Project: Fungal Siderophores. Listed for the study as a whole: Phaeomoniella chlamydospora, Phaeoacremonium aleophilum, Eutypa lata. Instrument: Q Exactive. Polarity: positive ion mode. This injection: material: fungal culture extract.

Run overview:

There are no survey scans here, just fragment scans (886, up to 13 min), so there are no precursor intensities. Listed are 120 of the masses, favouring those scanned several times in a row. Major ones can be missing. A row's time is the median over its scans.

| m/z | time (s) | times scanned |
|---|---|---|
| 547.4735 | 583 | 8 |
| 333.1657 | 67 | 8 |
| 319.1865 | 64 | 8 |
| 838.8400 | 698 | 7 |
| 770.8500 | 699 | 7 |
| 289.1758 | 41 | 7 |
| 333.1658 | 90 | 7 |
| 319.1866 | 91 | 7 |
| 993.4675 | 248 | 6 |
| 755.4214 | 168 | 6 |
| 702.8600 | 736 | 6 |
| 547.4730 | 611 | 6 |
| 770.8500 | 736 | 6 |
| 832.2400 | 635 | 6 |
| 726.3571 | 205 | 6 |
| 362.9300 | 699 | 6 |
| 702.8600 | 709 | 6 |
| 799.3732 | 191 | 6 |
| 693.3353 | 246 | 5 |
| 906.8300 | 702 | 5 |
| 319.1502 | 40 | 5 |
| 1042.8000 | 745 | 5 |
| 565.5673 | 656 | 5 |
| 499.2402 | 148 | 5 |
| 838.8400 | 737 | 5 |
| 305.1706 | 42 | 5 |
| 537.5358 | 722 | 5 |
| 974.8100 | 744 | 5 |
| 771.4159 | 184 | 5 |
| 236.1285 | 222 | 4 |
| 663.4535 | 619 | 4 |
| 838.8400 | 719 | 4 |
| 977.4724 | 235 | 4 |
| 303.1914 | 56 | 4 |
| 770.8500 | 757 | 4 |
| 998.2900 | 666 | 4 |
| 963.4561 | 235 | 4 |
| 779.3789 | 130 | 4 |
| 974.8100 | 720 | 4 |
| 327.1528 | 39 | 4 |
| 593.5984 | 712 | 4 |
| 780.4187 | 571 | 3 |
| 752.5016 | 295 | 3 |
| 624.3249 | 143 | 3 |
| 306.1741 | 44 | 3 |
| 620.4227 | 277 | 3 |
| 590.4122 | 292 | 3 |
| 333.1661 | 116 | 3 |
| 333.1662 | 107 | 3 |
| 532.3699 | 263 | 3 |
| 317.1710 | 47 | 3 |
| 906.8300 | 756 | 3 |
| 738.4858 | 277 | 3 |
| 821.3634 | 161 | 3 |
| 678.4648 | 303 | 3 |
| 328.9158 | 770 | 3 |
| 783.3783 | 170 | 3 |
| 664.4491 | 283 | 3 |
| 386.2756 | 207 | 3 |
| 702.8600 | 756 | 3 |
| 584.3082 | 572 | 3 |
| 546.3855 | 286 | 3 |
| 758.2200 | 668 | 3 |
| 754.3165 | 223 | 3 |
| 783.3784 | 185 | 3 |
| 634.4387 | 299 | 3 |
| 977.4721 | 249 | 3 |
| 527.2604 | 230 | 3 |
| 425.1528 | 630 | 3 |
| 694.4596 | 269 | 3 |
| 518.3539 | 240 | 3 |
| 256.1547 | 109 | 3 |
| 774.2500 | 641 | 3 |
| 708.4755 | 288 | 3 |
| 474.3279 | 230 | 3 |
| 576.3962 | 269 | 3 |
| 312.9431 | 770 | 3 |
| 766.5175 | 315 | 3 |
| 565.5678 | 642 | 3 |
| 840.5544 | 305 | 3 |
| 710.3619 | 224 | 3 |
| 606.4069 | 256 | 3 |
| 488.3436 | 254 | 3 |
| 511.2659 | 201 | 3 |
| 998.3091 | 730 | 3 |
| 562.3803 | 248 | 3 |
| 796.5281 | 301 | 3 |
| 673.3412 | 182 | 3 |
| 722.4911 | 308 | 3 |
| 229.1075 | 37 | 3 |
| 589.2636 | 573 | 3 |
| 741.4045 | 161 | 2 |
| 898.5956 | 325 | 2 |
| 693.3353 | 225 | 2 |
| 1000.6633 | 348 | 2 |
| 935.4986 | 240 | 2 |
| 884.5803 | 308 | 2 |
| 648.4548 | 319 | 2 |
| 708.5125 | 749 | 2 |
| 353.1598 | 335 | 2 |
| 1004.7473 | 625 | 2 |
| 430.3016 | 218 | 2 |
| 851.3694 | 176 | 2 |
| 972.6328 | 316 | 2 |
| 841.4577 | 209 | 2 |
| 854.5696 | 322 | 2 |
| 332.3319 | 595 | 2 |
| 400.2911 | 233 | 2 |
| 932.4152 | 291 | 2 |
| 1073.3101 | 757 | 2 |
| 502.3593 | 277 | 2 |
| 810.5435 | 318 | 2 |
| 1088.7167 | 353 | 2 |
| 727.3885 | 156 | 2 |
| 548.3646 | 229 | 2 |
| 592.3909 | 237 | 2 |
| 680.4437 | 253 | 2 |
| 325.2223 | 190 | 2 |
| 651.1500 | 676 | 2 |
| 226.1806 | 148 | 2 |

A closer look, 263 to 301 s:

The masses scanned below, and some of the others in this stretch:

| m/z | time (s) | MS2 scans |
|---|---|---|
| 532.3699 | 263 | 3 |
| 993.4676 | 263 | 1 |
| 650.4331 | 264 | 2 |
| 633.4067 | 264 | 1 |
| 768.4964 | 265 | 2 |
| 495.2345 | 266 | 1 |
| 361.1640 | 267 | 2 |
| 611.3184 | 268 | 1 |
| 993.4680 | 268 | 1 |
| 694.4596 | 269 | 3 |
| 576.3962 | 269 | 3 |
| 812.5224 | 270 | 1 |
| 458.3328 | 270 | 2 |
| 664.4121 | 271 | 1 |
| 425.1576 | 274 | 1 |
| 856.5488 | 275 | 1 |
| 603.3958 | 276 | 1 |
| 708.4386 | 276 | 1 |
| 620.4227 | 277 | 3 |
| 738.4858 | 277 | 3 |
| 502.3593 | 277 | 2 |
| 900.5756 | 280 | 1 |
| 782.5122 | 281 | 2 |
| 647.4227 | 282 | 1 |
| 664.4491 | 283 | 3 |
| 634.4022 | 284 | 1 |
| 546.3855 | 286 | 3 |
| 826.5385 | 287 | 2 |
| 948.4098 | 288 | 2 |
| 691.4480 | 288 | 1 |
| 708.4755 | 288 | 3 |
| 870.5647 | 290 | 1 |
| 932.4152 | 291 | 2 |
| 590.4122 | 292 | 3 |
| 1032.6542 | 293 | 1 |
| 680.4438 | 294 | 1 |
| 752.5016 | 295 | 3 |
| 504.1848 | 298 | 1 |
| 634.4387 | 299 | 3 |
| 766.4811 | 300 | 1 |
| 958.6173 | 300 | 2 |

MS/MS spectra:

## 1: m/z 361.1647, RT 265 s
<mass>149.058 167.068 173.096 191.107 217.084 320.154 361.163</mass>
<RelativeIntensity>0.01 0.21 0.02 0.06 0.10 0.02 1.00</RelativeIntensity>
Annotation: Best ion formula, uncertain: C18H26NaO6+. Estimated probability 0.73.
Peak assignments:
m/z 361.163 C18H26NaO6+ precursor
m/z 191.107 C12H15O2+
m/z 173.096 C12H13O+
m/z 167.068 C7H12NaO3+
m/z 149.058 C7H10NaO2+

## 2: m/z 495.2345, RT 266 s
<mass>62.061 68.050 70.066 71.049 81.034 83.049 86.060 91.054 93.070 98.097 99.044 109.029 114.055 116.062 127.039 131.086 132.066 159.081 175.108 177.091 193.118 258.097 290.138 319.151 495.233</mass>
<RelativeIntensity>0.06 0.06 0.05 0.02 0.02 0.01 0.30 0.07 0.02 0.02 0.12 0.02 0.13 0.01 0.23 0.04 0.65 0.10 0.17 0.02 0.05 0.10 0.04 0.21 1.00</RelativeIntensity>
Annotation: Fragments with one fitting formula: 131.086 C10H11+, 114.055 C5H8NO2+, 91.054 C7H7+, 86.060 C4H8NO+, 70.066 C4H8N+, 68.050 C4H6N+, 62.061 C2H8NO+.

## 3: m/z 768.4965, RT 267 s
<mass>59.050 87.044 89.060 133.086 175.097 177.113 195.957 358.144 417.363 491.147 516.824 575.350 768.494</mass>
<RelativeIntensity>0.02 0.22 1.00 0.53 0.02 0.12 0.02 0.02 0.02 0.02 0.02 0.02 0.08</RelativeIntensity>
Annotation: C34H74NO17+; most likely C34H70O17 as [M+NH4]+. No structure assigned. Estimated probability 0.82. Class: Organooxygen compounds.
Peak assignments:
m/z 768.494 C34H74NO17+ precursor
m/z 177.113 C8H17O4+
m/z 133.086 C6H13O3+
m/z 89.060 C4H9O2+
m/z 87.044 C4H7O2+
Structure candidates for C34H70O17 [M+NH4]+, most likely first:
14% CCOCCOCCOCCOCCOCCOCCOCCOCCOCCOCCOCCOCCOCCOCCOCCOCCO (in silico)
86% something else

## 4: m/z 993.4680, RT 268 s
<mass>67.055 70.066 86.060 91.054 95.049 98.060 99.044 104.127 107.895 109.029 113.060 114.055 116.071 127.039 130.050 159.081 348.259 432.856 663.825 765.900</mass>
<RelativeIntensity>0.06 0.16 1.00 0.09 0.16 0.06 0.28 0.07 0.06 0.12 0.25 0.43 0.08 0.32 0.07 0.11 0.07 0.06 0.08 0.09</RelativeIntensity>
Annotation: Fragments with one fitting formula: 130.050 C5H8NO3+, 116.071 C5H10NO2+, 114.055 C5H8NO2+, 91.054 C7H7+, 86.060 C4H8NO+, 70.066 C4H8N+, 67.055 C5H7+.

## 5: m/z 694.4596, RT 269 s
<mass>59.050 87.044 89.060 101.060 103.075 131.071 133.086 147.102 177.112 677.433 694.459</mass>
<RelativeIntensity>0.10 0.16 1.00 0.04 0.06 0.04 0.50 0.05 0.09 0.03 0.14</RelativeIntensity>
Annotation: C31H68NO15+; most likely C31H64O15 as [M+NH4]+. No structure assigned. Estimated probability 0.85. Class: Organooxygen compounds.
Peak assignments:
m/z 694.459 C31H68NO15+ precursor
m/z 177.112 C8H17O4+
m/z 147.102 C7H15O3+
m/z 133.086 C6H13O3+
m/z 103.075 C5H11O2+
m/z 89.060 C4H9O2+
m/z 87.044 C4H7O2+
m/z 59.050 C3H7O+

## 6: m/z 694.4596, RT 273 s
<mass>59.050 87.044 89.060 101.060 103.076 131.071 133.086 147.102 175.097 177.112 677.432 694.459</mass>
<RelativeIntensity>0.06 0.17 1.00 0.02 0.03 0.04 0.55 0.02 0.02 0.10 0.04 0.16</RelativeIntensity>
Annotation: C31H68NO15+; most likely C31H64O15 as [M+NH4]+. No structure assigned. Estimated probability 0.85. Class: Organooxygen compounds.
Peak assignments:
m/z 694.459 C31H68NO15+ precursor
m/z 177.112 C8H17O4+
m/z 133.086 C6H13O3+
m/z 131.071 C6H11O3+
m/z 89.060 C4H9O2+
m/z 87.044 C4H7O2+
m/z 59.050 C3H7O+

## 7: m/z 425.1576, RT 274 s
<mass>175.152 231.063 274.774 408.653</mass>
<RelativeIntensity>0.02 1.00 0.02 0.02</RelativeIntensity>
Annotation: Tentative formulas, best first: C24H25O7+, score 0.25; C16H29N2O9S+, score 0.08.

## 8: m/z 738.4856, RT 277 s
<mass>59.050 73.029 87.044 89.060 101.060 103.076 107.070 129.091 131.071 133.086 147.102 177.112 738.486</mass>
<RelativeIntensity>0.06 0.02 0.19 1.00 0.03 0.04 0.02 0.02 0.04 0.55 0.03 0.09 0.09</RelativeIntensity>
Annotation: C33H72NO16+; most likely C33H68O16 as [M+NH4]+. No structure assigned. Estimated probability 0.81. Class: Organooxygen compounds.
Peak assignments:
m/z 738.486 C33H72NO16+ precursor
m/z 177.112 C8H17O4+
m/z 133.086 C6H13O3+
m/z 89.060 C4H9O2+
m/z 87.044 C4H7O2+
m/z 59.050 C3H7O+
Structure candidates for C33H68O16 [M+NH4]+, most likely first:
20% CCCOCCOCCOCCOCCOCCOCCOCCOCCOCCOCCOCCOCCOCCOCCOCCO
80% something else

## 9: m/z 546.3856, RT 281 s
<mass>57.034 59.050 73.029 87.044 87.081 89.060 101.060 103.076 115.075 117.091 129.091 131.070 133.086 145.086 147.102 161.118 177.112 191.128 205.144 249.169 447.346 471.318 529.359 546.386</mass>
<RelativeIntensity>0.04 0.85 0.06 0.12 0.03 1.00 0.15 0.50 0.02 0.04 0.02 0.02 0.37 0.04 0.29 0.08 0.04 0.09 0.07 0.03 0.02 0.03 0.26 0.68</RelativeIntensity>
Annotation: Best ion formula, uncertain: C25H56NO11+. Estimated probability 0.61. Class: Organooxygen compounds.
Peak assignments:
m/z 546.386 C25H56NO11+ precursor
m/z 529.359 C25H53O11+
m/z 205.144 C10H21O4+
m/z 191.128 C9H19O4+
m/z 161.118 C8H17O3+
m/z 147.102 C7H15O3+
m/z 133.086 C6H13O3+
m/z 103.076 C5H11O2+
m/z 101.060 C5H9O2+
m/z 89.060 C4H9O2+
m/z 87.044 C4H7O2+
m/z 73.029 C3H5O2+
m/z 59.050 C3H7O+
Structure candidates for C25H52O11 [M+NH4]+, most likely first:
24% CCCCOCCOCCOCCOCCOCCOCCOCCOCCOCCOCCOC
76% something else

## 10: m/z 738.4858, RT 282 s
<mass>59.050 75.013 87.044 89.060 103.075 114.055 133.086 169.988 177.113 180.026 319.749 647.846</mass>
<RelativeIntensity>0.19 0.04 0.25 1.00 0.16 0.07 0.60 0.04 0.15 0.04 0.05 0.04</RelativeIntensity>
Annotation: C33H72NO16+; most likely C33H68O16 as [M+NH4]+. No structure assigned. Estimated probability 0.79. Class: Organooxygen compounds.
Peak assignments:
m/z 177.113 C8H17O4+
m/z 133.086 C6H13O3+
m/z 103.075 C5H11O2+
m/z 89.060 C4H9O2+
m/z 87.044 C4H7O2+
m/z 59.050 C3H7O+
Structure candidates for C33H68O16 [M+NH4]+, most likely first:
20% CCCOCCOCCOCCOCCOCCOCCOCCOCCOCCOCCOCCOCCOCCOCCOCCO
80% something else

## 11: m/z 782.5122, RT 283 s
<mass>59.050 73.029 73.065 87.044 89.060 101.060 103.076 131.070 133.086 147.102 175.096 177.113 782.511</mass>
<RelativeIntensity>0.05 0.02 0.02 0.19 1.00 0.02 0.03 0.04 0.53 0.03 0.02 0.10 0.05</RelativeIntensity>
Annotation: Best ion formula, uncertain: C35H76NO17+. Estimated probability 0.63.
Peak assignments:
m/z 782.511 C35H76NO17+ precursor
m/z 177.113 C8H17O4+
m/z 133.086 C6H13O3+
m/z 131.070 C6H11O3+
m/z 89.060 C4H9O2+
m/z 87.044 C4H7O2+
m/z 59.050 C3H7O+

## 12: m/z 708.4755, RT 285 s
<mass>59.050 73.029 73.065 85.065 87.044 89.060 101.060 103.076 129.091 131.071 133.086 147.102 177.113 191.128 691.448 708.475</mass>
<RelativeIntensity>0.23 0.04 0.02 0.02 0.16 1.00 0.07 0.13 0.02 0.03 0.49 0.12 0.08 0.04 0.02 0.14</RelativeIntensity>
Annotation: C32H70NO15+; most likely C32H66O15 as [M+NH4]+. No structure assigned. Estimated probability 0.85.
Peak assignments:
m/z 708.475 C32H70NO15+ precursor
m/z 191.128 C9H19O4+
m/z 177.113 C8H17O4+
m/z 147.102 C7H15O3+
m/z 133.086 C6H13O3+
m/z 103.076 C5H11O2+
m/z 101.060 C5H9O2+
m/z 89.060 C4H9O2+
m/z 87.044 C4H7O2+
m/z 73.029 C3H5O2+
m/z 59.050 C3H7O+

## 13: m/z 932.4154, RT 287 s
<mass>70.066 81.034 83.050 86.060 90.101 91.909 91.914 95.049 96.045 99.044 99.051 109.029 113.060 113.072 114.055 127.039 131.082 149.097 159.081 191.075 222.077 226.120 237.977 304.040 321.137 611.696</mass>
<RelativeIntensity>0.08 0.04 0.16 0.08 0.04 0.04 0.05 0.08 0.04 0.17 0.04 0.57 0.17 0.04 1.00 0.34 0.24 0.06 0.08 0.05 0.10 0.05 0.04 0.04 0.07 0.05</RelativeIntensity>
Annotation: Fragments with one fitting formula: 114.055 C5H8NO2+, 86.060 C4H8NO+, 70.066 C4H8N+.

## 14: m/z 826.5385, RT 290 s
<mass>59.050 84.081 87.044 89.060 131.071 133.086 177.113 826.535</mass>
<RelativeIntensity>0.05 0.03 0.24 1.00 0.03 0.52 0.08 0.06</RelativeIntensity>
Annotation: C37H80NO18+; most likely C37H76O18 as [M+NH4]+. No structure assigned. Estimated probability 0.75. Class: Organooxygen compounds.
Peak assignments:
m/z 826.535 C37H80NO18+ precursor
m/z 177.113 C8H17O4+
m/z 133.086 C6H13O3+
m/z 89.060 C4H9O2+
m/z 87.044 C4H7O2+
m/z 59.050 C3H7O+

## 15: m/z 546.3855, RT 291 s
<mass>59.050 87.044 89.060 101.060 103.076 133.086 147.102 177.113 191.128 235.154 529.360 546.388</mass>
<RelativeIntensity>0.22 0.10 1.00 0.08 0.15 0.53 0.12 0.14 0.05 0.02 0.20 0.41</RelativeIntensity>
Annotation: Best ion formula, uncertain: C25H56NO11+. Estimated probability 0.61. Class: Organooxygen compounds.
Peak assignments:
m/z 546.388 C25H56NO11+ precursor
m/z 529.360 C25H53O11+
m/z 191.128 C9H19O4+
m/z 177.113 C8H17O4+
m/z 147.102 C7H15O3+
m/z 133.086 C6H13O3+
m/z 103.076 C5H11O2+
m/z 101.060 C5H9O2+
m/z 89.060 C4H9O2+
m/z 87.044 C4H7O2+
m/z 59.050 C3H7O+
Structure candidates for C25H52O11 [M+NH4]+, most likely first:
24% CCCCOCCOCCOCCOCCOCCOCCOCCOCCOCCOCCOC
76% something else

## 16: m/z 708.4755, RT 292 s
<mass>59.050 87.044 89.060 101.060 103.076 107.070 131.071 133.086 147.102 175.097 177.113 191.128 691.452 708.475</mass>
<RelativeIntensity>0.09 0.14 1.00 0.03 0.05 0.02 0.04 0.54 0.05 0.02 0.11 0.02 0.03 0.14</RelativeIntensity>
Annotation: C32H70NO15+; most likely C32H66O15 as [M+NH4]+. No structure assigned. Estimated probability 0.85. Class: Organooxygen compounds.
Peak assignments:
m/z 708.475 C32H70NO15+ precursor
m/z 177.113 C8H17O4+
m/z 147.102 C7H15O3+
m/z 133.086 C6H13O3+
m/z 131.071 C6H11O3+
m/z 103.076 C5H11O2+
m/z 89.060 C4H9O2+
m/z 87.044 C4H7O2+
m/z 59.050 C3H7O+

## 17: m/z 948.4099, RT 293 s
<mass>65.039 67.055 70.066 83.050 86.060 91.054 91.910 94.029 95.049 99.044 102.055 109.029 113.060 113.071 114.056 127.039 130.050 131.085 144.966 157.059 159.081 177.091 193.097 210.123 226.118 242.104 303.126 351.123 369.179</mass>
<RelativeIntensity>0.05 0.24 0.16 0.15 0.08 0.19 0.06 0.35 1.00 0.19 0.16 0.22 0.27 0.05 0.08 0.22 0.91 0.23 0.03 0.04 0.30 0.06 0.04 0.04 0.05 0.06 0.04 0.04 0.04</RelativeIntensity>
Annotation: Fragments with one fitting formula: 114.056 C5H8NO2+, 113.071 C5H9N2O+, 102.055 C4H8NO2+, 91.054 C7H7+, 86.060 C4H8NO+, 70.066 C4H8N+, 67.055 C5H7+.

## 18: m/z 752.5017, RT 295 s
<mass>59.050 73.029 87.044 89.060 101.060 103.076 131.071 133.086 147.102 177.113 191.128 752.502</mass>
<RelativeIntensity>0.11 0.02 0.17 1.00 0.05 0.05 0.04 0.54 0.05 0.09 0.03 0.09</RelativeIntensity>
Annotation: C34H74NO16+; most likely C34H70O16 as [M+NH4]+. No structure assigned. Estimated probability 0.83. Class: Organooxygen compounds.
Peak assignments:
m/z 752.502 C34H74NO16+ precursor
m/z 177.113 C8H17O4+
m/z 147.102 C7H15O3+
m/z 133.086 C6H13O3+
m/z 103.076 C5H11O2+
m/z 101.060 C5H9O2+
m/z 89.060 C4H9O2+
m/z 87.044 C4H7O2+
m/z 59.050 C3H7O+

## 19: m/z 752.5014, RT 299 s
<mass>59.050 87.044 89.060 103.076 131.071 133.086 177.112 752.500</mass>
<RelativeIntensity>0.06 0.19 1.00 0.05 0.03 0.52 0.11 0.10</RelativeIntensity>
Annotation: C34H74NO16+; most likely C34H70O16 as [M+NH4]+. No structure assigned. Estimated probability 0.83. Class: Organooxygen compounds.
Peak assignments:
m/z 752.500 C34H74NO16+ precursor
m/z 177.112 C8H17O4+
m/z 133.086 C6H13O3+
m/z 103.076 C5H11O2+
m/z 89.060 C4H9O2+
m/z 87.044 C4H7O2+
m/z 59.050 C3H7O+

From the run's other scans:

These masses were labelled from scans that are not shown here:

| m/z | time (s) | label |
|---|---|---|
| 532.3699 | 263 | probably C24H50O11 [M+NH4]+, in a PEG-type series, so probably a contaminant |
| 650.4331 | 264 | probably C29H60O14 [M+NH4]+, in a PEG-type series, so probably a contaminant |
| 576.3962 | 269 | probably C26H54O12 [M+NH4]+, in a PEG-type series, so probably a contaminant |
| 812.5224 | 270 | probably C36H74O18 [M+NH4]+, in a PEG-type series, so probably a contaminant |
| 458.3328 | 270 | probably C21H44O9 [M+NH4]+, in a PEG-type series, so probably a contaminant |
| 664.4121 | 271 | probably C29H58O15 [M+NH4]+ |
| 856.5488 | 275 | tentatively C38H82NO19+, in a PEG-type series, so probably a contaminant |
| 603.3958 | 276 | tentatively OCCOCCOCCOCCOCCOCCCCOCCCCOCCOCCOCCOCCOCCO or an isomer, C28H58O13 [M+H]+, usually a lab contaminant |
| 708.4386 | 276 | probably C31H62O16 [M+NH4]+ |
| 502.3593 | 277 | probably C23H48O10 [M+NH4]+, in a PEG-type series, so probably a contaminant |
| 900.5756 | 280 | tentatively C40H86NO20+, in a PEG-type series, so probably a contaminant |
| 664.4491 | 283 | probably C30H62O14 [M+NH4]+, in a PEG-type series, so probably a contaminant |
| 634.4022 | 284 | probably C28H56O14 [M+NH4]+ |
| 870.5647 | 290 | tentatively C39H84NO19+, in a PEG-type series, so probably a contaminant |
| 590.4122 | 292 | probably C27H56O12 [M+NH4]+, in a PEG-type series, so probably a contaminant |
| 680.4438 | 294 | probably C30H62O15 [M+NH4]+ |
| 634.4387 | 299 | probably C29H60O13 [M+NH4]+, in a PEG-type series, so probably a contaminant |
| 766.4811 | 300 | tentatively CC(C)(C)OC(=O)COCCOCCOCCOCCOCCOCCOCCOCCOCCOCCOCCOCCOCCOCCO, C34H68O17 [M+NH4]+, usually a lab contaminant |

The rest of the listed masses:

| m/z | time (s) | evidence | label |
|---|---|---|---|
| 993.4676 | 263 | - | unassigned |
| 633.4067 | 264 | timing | probably [M+H]+ of the molecule that gives 650.4331 (C29H60O14), in a PEG-type series, so probably a contaminant |
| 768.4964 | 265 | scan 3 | probably C34H70O17 [M+NH4]+, in a PEG-type series, so probably a contaminant |
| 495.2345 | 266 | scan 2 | unassigned |
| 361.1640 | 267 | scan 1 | tentatively C18H26NaO6+ |
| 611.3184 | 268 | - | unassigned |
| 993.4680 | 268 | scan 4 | unassigned |
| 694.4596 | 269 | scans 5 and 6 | probably C31H64O15 [M+NH4]+, in a PEG-type series, so probably a contaminant |
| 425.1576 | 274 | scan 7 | unassigned |
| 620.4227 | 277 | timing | probably [M+NH4]+ of the molecule that gives 603.3958 (tentatively OCCOCCOCCOCCOCCOCCCCOCCCCOCCOCCOCCOCCOCCO or an isomer), usually a lab contaminant |
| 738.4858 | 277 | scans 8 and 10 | probably C33H68O16 [M+NH4]+, in a PEG-type series, so probably a contaminant |
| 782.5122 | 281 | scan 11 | tentatively C35H76NO17+, in a PEG-type series, so probably a contaminant |
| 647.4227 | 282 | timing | probably [M+H]+ of the molecule that gives 664.4491 (C30H62O14), in a PEG-type series, so probably a contaminant |
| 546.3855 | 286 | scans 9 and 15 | tentatively C25H56NO11+, in a PEG-type series, so probably a contaminant |
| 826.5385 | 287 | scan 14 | probably C37H76O18 [M+NH4]+, in a PEG-type series, so probably a contaminant |
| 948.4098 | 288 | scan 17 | unassigned |
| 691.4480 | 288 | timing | probably [M+H]+ of the molecule that gives 708.4755 (C32H66O15), in a PEG-type series, so probably a contaminant |
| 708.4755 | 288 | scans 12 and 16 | probably C32H66O15 [M+NH4]+, in a PEG-type series, so probably a contaminant |
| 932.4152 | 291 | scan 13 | unassigned |
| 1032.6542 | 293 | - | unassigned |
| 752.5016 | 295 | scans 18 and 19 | probably C34H70O16 [M+NH4]+, in a PEG-type series, so probably a contaminant |
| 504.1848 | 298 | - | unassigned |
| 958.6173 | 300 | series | probably an ethoxylated polymer, one of a series with steps of C2H4O |

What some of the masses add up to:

- At 264 s, 2 masses probably come from one molecule, C29H60O14, in a PEG-type series, so probably a contaminant: 650.4331 [M+NH4]+ and 633.4067 [M+H]+.
- At 276 s, 2 masses probably come from one molecule, tentatively OCCOCCOCCOCCOCCOCCCCOCCCCOCCOCCOCCOCCOCCO or an isomer (C28H58O13), usually a lab contaminant: 603.3958 [M+H]+ and 620.4227 [M+NH4]+.
- At 283 s, 2 masses probably come from one molecule, C30H62O14, in a PEG-type series, so probably a contaminant: 664.4491 [M+NH4]+ and 647.4227 [M+H]+.
- At 288 s, 2 masses probably come from one molecule, C32H66O15, in a PEG-type series, so probably a contaminant: 708.4755 [M+NH4]+ and 691.4480 [M+H]+.